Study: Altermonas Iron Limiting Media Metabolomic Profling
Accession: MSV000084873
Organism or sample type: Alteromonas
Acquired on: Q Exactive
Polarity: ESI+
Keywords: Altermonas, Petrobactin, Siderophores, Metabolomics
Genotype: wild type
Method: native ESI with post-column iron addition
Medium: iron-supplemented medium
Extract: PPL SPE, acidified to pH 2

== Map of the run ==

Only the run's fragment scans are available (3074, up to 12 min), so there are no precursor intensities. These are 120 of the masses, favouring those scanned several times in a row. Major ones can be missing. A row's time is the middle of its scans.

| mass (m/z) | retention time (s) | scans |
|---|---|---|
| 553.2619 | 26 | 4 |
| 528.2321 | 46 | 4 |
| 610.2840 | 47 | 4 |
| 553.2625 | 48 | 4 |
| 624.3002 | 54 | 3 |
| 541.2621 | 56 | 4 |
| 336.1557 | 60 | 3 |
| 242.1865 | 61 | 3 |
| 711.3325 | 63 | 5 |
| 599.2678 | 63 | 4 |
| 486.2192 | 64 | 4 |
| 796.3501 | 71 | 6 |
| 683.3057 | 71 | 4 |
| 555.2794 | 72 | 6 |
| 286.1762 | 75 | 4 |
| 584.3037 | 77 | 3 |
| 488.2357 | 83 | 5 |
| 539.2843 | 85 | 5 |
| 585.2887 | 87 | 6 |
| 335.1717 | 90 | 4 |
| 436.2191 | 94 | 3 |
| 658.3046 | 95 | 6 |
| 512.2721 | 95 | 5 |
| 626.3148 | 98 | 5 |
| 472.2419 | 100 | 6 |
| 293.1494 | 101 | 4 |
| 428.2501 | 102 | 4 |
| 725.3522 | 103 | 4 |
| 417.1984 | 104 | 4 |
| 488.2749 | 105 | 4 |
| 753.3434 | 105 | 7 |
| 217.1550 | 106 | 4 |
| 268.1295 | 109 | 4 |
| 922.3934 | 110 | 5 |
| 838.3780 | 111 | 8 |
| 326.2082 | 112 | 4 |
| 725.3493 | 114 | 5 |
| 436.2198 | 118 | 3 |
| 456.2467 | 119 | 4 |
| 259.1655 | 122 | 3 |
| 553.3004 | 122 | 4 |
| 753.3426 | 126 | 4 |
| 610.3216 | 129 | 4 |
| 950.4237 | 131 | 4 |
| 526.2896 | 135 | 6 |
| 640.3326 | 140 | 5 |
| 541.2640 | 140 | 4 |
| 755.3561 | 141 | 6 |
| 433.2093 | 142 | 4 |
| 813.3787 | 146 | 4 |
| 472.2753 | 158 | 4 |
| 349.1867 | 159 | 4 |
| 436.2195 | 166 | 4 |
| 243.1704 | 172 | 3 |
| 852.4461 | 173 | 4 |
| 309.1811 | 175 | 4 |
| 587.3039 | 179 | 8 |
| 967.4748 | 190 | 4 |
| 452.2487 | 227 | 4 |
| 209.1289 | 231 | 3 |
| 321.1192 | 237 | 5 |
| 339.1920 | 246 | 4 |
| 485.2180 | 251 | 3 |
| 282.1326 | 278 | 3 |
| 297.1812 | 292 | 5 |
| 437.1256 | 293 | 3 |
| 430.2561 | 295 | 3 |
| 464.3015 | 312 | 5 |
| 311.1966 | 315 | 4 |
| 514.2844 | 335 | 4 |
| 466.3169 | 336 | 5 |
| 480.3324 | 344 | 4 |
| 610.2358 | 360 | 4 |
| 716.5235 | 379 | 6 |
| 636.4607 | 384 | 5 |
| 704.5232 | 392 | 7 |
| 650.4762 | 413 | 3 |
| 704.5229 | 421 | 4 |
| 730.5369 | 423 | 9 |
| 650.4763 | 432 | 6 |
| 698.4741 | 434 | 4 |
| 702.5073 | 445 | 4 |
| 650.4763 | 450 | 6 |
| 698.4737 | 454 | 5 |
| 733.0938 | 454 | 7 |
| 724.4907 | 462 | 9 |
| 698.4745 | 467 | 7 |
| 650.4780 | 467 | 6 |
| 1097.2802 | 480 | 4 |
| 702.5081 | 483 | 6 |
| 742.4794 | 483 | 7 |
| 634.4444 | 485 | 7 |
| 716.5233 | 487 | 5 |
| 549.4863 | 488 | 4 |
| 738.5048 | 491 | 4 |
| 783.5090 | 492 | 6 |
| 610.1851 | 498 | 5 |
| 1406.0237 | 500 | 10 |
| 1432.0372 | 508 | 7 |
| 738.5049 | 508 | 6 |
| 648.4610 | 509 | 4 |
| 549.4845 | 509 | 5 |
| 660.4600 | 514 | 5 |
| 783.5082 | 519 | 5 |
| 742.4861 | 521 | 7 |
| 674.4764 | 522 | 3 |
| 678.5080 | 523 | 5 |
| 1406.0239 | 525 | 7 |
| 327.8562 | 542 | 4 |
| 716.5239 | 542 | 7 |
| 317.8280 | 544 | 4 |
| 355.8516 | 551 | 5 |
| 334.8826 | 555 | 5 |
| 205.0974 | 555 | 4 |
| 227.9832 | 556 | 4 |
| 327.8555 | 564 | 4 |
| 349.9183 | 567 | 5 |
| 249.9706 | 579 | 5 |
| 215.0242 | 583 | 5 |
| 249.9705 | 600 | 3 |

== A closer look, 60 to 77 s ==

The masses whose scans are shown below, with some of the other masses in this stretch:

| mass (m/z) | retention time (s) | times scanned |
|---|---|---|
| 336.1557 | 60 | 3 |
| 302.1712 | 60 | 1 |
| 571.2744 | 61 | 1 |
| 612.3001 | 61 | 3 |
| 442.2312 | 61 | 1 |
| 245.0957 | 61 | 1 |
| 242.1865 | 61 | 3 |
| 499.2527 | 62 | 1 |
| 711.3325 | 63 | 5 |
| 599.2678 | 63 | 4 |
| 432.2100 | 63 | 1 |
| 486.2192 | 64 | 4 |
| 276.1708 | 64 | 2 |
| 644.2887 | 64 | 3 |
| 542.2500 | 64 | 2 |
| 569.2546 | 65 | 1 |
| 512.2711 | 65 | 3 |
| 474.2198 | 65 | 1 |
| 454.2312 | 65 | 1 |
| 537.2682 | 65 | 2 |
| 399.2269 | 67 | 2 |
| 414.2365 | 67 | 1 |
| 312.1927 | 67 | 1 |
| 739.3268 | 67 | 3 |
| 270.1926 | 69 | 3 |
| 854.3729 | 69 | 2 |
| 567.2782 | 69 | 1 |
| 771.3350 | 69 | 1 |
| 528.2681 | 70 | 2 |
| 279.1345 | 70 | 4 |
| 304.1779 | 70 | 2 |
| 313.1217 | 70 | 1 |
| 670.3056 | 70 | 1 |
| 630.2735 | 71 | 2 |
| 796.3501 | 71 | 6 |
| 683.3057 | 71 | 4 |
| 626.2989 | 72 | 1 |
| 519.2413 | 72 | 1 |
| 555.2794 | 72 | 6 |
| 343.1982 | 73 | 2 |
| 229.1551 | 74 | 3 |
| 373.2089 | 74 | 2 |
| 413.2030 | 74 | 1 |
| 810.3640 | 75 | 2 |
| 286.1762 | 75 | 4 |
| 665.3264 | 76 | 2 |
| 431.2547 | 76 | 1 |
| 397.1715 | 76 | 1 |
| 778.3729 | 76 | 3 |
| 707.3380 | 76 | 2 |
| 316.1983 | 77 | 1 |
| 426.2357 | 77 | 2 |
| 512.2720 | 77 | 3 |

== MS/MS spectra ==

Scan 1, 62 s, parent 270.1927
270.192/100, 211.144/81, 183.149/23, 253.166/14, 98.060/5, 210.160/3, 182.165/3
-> Tentatively cyclo(L-Leu-Arg), CC(C)CC1NC(=O)C(CCCNC(=N)N)NC1=O or a related isomer (C12H23N5O2, [M+H]+).
Assigned peaks:
- 270.192: precursor
- 253.166: C12H21N4O2+ (loss of NH3)
- 211.144: C11H19N2O2+ (loss of CH5N3)
- 183.149: C10H19N2O+ (loss of C2H5N3O)
- 98.060: C5H8NO+
Structure candidates for C12H23N5O2 [M+H]+, most likely first:
- cyclo(L-Leu-Arg), CC(C)CC1NC(=O)C(CCCNC(=N)N)NC1=O, p=0.36
- CCC(C)C1NC(=O)C(CCCNC(=N)N)NC1=O (in silico), p=0.08
- something else, p=0.56

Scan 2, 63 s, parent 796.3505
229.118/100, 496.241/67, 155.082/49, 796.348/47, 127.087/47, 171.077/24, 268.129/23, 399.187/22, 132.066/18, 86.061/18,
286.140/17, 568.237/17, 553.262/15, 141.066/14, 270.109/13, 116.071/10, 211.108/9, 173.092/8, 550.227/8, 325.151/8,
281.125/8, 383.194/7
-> By mass alone: 173.092 C7H13N2O3+, 171.077 C7H11N2O3+, 155.082 C7H11N2O2+, 141.066 C6H9N2O2+, 132.066 C5H10NO3+, 127.087 C6H11N2O+, 116.071 C5H10NO2+, 86.061 C4H8NO+.

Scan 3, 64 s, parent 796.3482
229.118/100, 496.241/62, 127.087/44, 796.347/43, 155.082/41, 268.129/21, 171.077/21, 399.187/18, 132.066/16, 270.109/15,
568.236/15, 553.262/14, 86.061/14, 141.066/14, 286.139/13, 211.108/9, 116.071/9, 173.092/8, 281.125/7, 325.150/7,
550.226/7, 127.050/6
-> By mass alone: 173.092 C7H13N2O3+, 171.077 C7H11N2O3+, 155.082 C7H11N2O2+, 141.066 C6H9N2O2+, 132.066 C5H10NO3+, 127.087 C6H11N2O+, 127.050 C5H7N2O2+, 116.071 C5H10NO2+, 86.061 C4H8NO+.

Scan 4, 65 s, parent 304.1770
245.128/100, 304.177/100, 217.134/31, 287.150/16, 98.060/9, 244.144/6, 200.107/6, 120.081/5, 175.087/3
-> Tentatively N=C(N)NCCCC1NC(=O)C(Cc2ccccc2)NC1=O or a related isomer (C15H21N5O2, [M+H]+).
Assigned peaks:
- 304.177: precursor
- 287.150: C15H19N4O2+ (loss of NH3)
- 245.128: C14H17N2O2+ (loss of CH5N3)
- 244.144: C14H18N3O+ (loss of CH4N2O)
- 217.134: C13H17N2O+ (loss of C2H5N3O)
- 200.107: C13H14NO+
- 120.081: C8H10N+
- 98.060: C5H8NO+

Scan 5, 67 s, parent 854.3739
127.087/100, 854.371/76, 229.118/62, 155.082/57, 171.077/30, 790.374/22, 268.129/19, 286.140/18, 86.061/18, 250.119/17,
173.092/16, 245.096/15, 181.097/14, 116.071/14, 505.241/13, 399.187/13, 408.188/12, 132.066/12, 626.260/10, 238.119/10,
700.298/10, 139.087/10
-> Tentatively CSCCC(NC(=O)C1CC(O)CN1C(=O)CNC(=O)C1CCCN1C(=O)C1CC(O)CN1)C(=O)NCC(=O)N1CC(O)CC1C(=O)N1CCCC1C(=O)NCC(=O)O or a related isomer (C36H55N9O13S, [M+H]+).
Assigned peaks:
- 854.371: precursor
- 173.092: C7H13N2O3+
- 171.077: C7H11N2O3+
- 155.082: C7H11N2O2+
- 139.087: C7H11N2O+
- 132.066: C5H10NO3+
- 127.087: C6H11N2O+
- 116.071: C5H10NO2+
- 86.061: C4H8NO+

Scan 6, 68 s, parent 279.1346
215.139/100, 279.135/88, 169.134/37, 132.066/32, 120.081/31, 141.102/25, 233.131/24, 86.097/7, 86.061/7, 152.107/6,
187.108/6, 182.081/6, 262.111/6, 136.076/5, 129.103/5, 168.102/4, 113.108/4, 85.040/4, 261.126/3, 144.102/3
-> Ion C14H19N2O4+, likely [M+H]+ of C14H18N2O4; structure open.

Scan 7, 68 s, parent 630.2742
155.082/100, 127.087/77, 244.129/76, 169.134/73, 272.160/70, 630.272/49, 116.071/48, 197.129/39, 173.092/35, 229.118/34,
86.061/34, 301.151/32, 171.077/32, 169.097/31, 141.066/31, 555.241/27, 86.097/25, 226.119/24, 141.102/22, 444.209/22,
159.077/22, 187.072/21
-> Ion C25H40N7O12+, likely [M+H]+ of C25H39N7O12; structure open. This scan alone may not settle the call.
Assigned peaks:
- 630.272: precursor
- 555.241: C23H35N6O10+ (loss of C2H5NO2)
- 272.160: C12H22N3O4+
- 244.129: C10H18N3O4+
- 229.118: C10H17N2O4+
- 226.119: C10H16N3O3+
- 197.129: C10H17N2O2+
- 187.072: C7H11N2O4+
- 173.092: C7H13N2O3+
- 171.077: C7H11N2O3+
- 169.134: C9H17N2O+
- 169.097: C8H13N2O2+
- 159.077: C6H11N2O3+
- 155.082: C7H11N2O2+
- 141.102: C7H13N2O+
- 141.066: C6H9N2O2+
- 127.087: C6H11N2O+
- 116.071: C5H10NO2+
- 86.097: C5H12N+
- 86.061: C4H8NO+

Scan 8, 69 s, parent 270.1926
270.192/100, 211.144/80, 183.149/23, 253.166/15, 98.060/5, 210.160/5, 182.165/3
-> Tentatively cyclo(L-Leu-Arg), CC(C)CC1NC(=O)C(CCCNC(=N)N)NC1=O or a related isomer (C12H23N5O2, [M+H]+).
Assigned peaks:
- 270.192: precursor
- 253.166: C12H21N4O2+ (loss of NH3)
- 211.144: C11H19N2O2+ (loss of CH5N3)
- 210.160: C11H20N3O+ (loss of CH4N2O)
- 183.149: C10H19N2O+ (loss of C2H5N3O)
- 98.060: C5H8NO+
Structure candidates for C12H23N5O2 [M+H]+, most likely first:
- cyclo(L-Leu-Arg), CC(C)CC1NC(=O)C(CCCNC(=N)N)NC1=O, p=0.36
- CCC(C)C1NC(=O)C(CCCNC(=N)N)NC1=O (in silico), p=0.08
- something else, p=0.56

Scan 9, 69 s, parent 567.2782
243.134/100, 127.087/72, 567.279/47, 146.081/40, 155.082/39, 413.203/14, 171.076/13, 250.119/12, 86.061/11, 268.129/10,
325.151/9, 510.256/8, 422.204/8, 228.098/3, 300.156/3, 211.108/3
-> By mass alone: 171.076 C7H11N2O3+, 155.082 C7H11N2O2+, 146.081 C6H12NO3+, 127.087 C6H11N2O+, 86.061 C4H8NO+.

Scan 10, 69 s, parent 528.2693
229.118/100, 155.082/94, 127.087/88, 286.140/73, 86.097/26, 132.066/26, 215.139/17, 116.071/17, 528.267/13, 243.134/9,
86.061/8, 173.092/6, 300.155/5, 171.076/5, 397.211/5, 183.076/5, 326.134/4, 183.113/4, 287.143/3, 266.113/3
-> By mass alone: 173.092 C7H13N2O3+, 155.082 C7H11N2O2+, 132.066 C5H10NO3+, 127.087 C6H11N2O+, 116.071 C5H10NO2+, 86.097 C5H12N+, 86.061 C4H8NO+. Candidate ion formulas, none certain: C28H38N3O7+, score 0.08.

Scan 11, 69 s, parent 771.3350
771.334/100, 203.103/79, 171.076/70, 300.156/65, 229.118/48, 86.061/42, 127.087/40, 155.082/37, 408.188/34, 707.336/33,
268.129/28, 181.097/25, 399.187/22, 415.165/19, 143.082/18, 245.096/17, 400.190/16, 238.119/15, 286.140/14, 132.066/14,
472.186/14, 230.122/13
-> By mass alone: 171.076 C7H11N2O3+, 155.082 C7H11N2O2+, 143.082 C6H11N2O2+, 132.066 C5H10NO3+, 127.087 C6H11N2O+, 86.061 C4H8NO+.

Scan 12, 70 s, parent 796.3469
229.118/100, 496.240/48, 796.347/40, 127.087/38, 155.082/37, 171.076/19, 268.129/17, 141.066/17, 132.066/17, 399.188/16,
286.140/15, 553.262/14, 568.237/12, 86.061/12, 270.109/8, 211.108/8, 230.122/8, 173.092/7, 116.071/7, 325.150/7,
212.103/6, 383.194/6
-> By mass alone: 173.092 C7H13N2O3+, 171.076 C7H11N2O3+, 155.082 C7H11N2O2+, 141.066 C6H9N2O2+, 132.066 C5H10NO3+, 127.087 C6H11N2O+, 116.071 C5H10NO2+, 86.061 C4H8NO+.

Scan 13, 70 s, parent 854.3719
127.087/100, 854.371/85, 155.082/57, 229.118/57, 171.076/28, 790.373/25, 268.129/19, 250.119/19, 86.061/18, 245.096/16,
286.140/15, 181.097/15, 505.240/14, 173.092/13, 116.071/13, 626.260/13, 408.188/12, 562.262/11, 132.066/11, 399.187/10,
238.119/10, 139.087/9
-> Tentatively CSCCC(NC(=O)C1CC(O)CN1C(=O)CNC(=O)C1CCCN1C(=O)C1CC(O)CN1)C(=O)NCC(=O)N1CC(O)CC1C(=O)N1CCCC1C(=O)NCC(=O)O or a related isomer (C36H55N9O13S, [M+H]+).
Assigned peaks:
- 854.371: precursor
- 790.373: C35H52N9O12+ (loss of CH4OS)
- 173.092: C7H13N2O3+
- 171.076: C7H11N2O3+
- 155.082: C7H11N2O2+
- 139.087: C7H11N2O+
- 132.066: C5H10NO3+
- 127.087: C6H11N2O+
- 116.071: C5H10NO2+
- 86.061: C4H8NO+

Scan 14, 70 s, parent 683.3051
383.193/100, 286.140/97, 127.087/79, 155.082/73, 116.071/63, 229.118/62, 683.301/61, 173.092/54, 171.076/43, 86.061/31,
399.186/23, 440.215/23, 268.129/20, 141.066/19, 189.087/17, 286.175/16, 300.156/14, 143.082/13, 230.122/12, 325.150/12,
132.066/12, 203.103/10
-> By mass alone: 173.092 C7H13N2O3+, 171.076 C7H11N2O3+, 155.082 C7H11N2O2+, 143.082 C6H11N2O2+, 141.066 C6H9N2O2+, 132.066 C5H10NO3+, 127.087 C6H11N2O+, 116.071 C5H10NO2+, 86.061 C4H8NO+.

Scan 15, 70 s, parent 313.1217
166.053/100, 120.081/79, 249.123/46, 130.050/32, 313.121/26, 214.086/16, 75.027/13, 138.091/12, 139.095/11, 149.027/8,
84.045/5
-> Tentatively CS(=O)CCC(NC(=O)C(N)Cc1ccccc1)C(=O)O or a related isomer (C14H20N2O4S, [M+H]+).
Assigned peaks:
- 313.121: precursor
- 249.123: C13H17N2O3+ (loss of CH4OS)
- 214.086: C13H12NO2+
- 166.053: C5H12NO3S+
- 149.027: C5H9O3S+
- 138.091: C8H12NO+
- 130.050: C5H8NO3+
- 120.081: C8H10N+
- 84.045: C4H6NO+
- 75.027: C3H7S+

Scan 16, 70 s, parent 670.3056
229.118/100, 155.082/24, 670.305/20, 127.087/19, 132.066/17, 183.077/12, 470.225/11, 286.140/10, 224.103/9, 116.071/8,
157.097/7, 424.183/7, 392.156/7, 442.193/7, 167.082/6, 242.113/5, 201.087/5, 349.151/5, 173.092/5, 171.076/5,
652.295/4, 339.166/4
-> By mass alone: 173.092 C7H13N2O3+, 167.082 C8H11N2O2+, 157.097 C7H13N2O2+, 155.082 C7H11N2O2+, 132.066 C5H10NO3+, 127.087 C6H11N2O+, 116.071 C5H10NO2+. Candidate ion formulas, none certain: C28H44N7O12+, score 0.09.

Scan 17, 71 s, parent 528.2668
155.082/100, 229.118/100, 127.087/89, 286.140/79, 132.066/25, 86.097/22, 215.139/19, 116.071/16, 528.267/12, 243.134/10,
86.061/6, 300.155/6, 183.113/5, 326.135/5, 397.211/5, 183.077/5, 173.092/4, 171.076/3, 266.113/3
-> By mass alone: 155.082 C7H11N2O2+, 132.066 C5H10NO3+, 127.087 C6H11N2O+, 116.071 C5H10NO2+, 86.097 C5H12N+, 86.061 C4H8NO+. Candidate ion formulas, none certain: C23H38N5O9+, score 0.28.

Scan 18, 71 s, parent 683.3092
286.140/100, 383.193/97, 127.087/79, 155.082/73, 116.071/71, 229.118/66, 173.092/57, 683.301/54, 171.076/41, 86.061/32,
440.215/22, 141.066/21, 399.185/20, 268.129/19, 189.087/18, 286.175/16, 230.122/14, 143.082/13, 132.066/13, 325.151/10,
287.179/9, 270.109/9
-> By mass alone: 173.092 C7H13N2O3+, 171.076 C7H11N2O3+, 155.082 C7H11N2O2+, 143.082 C6H11N2O2+, 141.066 C6H9N2O2+, 132.066 C5H10NO3+, 127.087 C6H11N2O+, 116.071 C5H10NO2+, 86.061 C4H8NO+.

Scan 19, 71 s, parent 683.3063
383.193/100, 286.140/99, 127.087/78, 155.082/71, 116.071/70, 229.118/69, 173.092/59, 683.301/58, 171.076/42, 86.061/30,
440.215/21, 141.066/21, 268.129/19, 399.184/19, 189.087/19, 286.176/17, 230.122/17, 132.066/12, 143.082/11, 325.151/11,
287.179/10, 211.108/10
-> By mass alone: 173.092 C7H13N2O3+, 171.076 C7H11N2O3+, 155.082 C7H11N2O2+, 143.082 C6H11N2O2+, 141.066 C6H9N2O2+, 132.066 C5H10NO3+, 127.087 C6H11N2O+, 116.071 C5H10NO2+, 86.061 C4H8NO+.

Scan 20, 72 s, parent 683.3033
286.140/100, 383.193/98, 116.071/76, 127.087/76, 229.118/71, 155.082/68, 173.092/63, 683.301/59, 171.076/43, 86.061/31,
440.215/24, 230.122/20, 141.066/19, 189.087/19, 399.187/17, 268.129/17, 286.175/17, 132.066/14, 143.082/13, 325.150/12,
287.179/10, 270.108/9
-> By mass alone: 173.092 C7H13N2O3+, 171.076 C7H11N2O3+, 155.082 C7H11N2O2+, 143.082 C6H11N2O2+, 141.066 C6H9N2O2+, 132.066 C5H10NO3+, 127.087 C6H11N2O+, 116.071 C5H10NO2+, 86.061 C4H8NO+.

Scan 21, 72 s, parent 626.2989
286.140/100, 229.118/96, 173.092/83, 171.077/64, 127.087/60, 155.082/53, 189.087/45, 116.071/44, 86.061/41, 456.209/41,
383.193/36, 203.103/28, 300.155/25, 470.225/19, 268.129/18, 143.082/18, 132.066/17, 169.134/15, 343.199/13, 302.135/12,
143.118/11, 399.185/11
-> By mass alone: 173.092 C7H13N2O3+, 171.077 C7H11N2O3+, 169.134 C9H17N2O+, 155.082 C7H11N2O2+, 143.118 C7H15N2O+, 143.082 C6H11N2O2+, 132.066 C5H10NO3+, 127.087 C6H11N2O+, 116.071 C5H10NO2+, 86.061 C4H8NO+.

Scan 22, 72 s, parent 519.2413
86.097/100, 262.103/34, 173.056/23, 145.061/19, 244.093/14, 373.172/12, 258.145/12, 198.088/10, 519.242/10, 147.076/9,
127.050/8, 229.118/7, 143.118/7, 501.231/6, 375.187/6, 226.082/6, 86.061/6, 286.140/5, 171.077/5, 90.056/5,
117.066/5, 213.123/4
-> Ion C20H35N6O10+, likely [M+H]+ of C20H34N6O10; structure open.
Assigned peaks:
- 519.242: precursor
- 501.231: C20H33N6O9+ (loss of H2O)
- 375.187: C15H27N4O7+
- 373.172: C15H25N4O7+
- 286.140: C12H20N3O5+
- 262.103: C9H16N3O6+
- 258.145: C11H20N3O4+
- 244.093: C9H14N3O5+
- 229.118: C10H17N2O4+
- 226.082: C9H12N3O4+
- 213.123: C10H17N2O3+
- 198.088: C8H12N3O3+
- 173.056: C6H9N2O4+
- 171.077: C7H11N2O3+
- 147.076: C5H11N2O3+
- 145.061: C5H9N2O3+
- 143.118: C7H15N2O+
- 127.050: C5H7N2O2+
- 117.066: C4H9N2O2+
- 90.056: C3H8NO2+
- 86.097: C5H12N+
- 86.061: C4H8NO+

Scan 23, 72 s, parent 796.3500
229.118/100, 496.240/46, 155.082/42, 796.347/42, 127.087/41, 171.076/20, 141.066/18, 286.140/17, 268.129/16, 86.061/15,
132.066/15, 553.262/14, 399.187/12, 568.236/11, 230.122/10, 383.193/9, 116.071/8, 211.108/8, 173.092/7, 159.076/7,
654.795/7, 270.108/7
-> By mass alone: 173.092 C7H13N2O3+, 171.076 C7H11N2O3+, 159.076 C6H11N2O3+, 155.082 C7H11N2O2+, 141.066 C6H9N2O2+, 132.066 C5H10NO3+, 127.087 C6H11N2O+, 116.071 C5H10NO2+, 86.061 C4H8NO+.

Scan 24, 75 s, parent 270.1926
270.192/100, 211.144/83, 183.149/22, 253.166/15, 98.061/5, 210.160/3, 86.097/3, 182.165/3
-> Tentatively cyclo(L-Leu-Arg), CC(C)CC1NC(=O)C(CCCNC(=N)N)NC1=O or a related isomer (C12H23N5O2, [M+H]+).
Assigned peaks:
- 270.192: precursor
- 253.166: C12H21N4O2+ (loss of NH3)
- 211.144: C11H19N2O2+ (loss of CH5N3)
- 183.149: C10H19N2O+ (loss of C2H5N3O)
- 98.061: C5H8NO+
Structure candidates for C12H23N5O2 [M+H]+, most likely first:
- cyclo(L-Leu-Arg), CC(C)CC1NC(=O)C(CCCNC(=N)N)NC1=O, p=0.36
- CCC(C)C1NC(=O)C(CCCNC(=N)N)NC1=O (in silico), p=0.08
- something else, p=0.56

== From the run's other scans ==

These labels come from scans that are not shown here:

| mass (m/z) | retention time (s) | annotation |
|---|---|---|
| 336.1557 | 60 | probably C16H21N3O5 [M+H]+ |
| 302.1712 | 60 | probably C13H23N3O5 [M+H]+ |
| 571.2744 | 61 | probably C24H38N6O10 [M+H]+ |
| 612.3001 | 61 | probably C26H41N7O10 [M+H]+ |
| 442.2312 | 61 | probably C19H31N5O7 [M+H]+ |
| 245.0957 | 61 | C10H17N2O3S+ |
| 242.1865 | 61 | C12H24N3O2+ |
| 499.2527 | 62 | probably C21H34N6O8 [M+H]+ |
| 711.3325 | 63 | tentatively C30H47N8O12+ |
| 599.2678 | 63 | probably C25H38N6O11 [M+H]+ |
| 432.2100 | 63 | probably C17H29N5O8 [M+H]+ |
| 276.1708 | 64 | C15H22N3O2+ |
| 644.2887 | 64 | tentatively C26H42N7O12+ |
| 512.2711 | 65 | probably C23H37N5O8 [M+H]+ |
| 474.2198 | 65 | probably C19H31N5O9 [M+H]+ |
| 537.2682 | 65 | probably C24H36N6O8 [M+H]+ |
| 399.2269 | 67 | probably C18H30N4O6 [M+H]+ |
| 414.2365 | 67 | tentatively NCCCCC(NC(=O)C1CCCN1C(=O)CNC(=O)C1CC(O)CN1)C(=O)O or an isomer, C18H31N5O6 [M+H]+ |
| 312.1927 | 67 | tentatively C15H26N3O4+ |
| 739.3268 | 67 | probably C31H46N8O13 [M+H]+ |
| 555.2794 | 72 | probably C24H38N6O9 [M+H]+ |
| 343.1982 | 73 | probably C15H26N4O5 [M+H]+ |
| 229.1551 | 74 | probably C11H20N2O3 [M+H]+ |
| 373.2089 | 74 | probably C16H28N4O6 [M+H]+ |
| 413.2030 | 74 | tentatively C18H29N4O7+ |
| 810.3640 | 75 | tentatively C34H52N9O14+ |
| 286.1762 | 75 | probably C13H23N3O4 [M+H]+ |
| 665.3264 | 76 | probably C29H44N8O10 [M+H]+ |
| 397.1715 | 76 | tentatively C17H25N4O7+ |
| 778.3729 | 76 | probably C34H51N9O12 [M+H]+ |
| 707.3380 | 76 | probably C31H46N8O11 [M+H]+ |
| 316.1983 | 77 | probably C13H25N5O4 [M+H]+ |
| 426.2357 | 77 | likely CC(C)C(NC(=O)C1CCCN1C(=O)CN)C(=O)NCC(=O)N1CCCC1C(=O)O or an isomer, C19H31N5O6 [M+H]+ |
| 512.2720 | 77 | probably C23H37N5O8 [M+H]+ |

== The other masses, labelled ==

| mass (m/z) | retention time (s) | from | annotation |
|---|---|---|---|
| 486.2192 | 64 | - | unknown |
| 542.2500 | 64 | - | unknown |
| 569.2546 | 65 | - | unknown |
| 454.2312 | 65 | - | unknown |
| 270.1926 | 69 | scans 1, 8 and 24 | tentatively cyclo(L-Leu-Arg) or an isomer, C12H23N5O2 [M+H]+ |
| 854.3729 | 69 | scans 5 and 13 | tentatively CSCCC(NC(=O)C1CC(O)CN1C(=O)CNC(=O)C1CCCN1C(=O)C1CC(O)CN1)C(=O)NCC(=O)N1CC(O)CC1C(=O)N1CCCC1C(=O)NCC(=O)O or an isomer, C36H55N9O13S [M+H]+ |
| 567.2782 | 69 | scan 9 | unknown |
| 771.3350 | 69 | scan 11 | unknown |
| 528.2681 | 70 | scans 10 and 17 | unknown |
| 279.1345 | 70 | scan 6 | probably C14H18N2O4 [M+H]+ |
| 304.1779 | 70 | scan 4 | tentatively N=C(N)NCCCC1NC(=O)C(Cc2ccccc2)NC1=O or an isomer, C15H21N5O2 [M+H]+ |
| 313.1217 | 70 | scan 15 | tentatively CS(=O)CCC(NC(=O)C(N)Cc1ccccc1)C(=O)O or an isomer, C14H20N2O4S [M+H]+ |
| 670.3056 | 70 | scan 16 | unknown |
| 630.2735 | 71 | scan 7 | probably C25H39N7O12 [M+H]+ |
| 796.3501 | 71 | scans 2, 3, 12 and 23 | unknown |
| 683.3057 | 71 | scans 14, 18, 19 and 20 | unknown |
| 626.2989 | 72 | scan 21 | unknown |
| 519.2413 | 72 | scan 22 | probably C20H34N6O10 [M+H]+ |
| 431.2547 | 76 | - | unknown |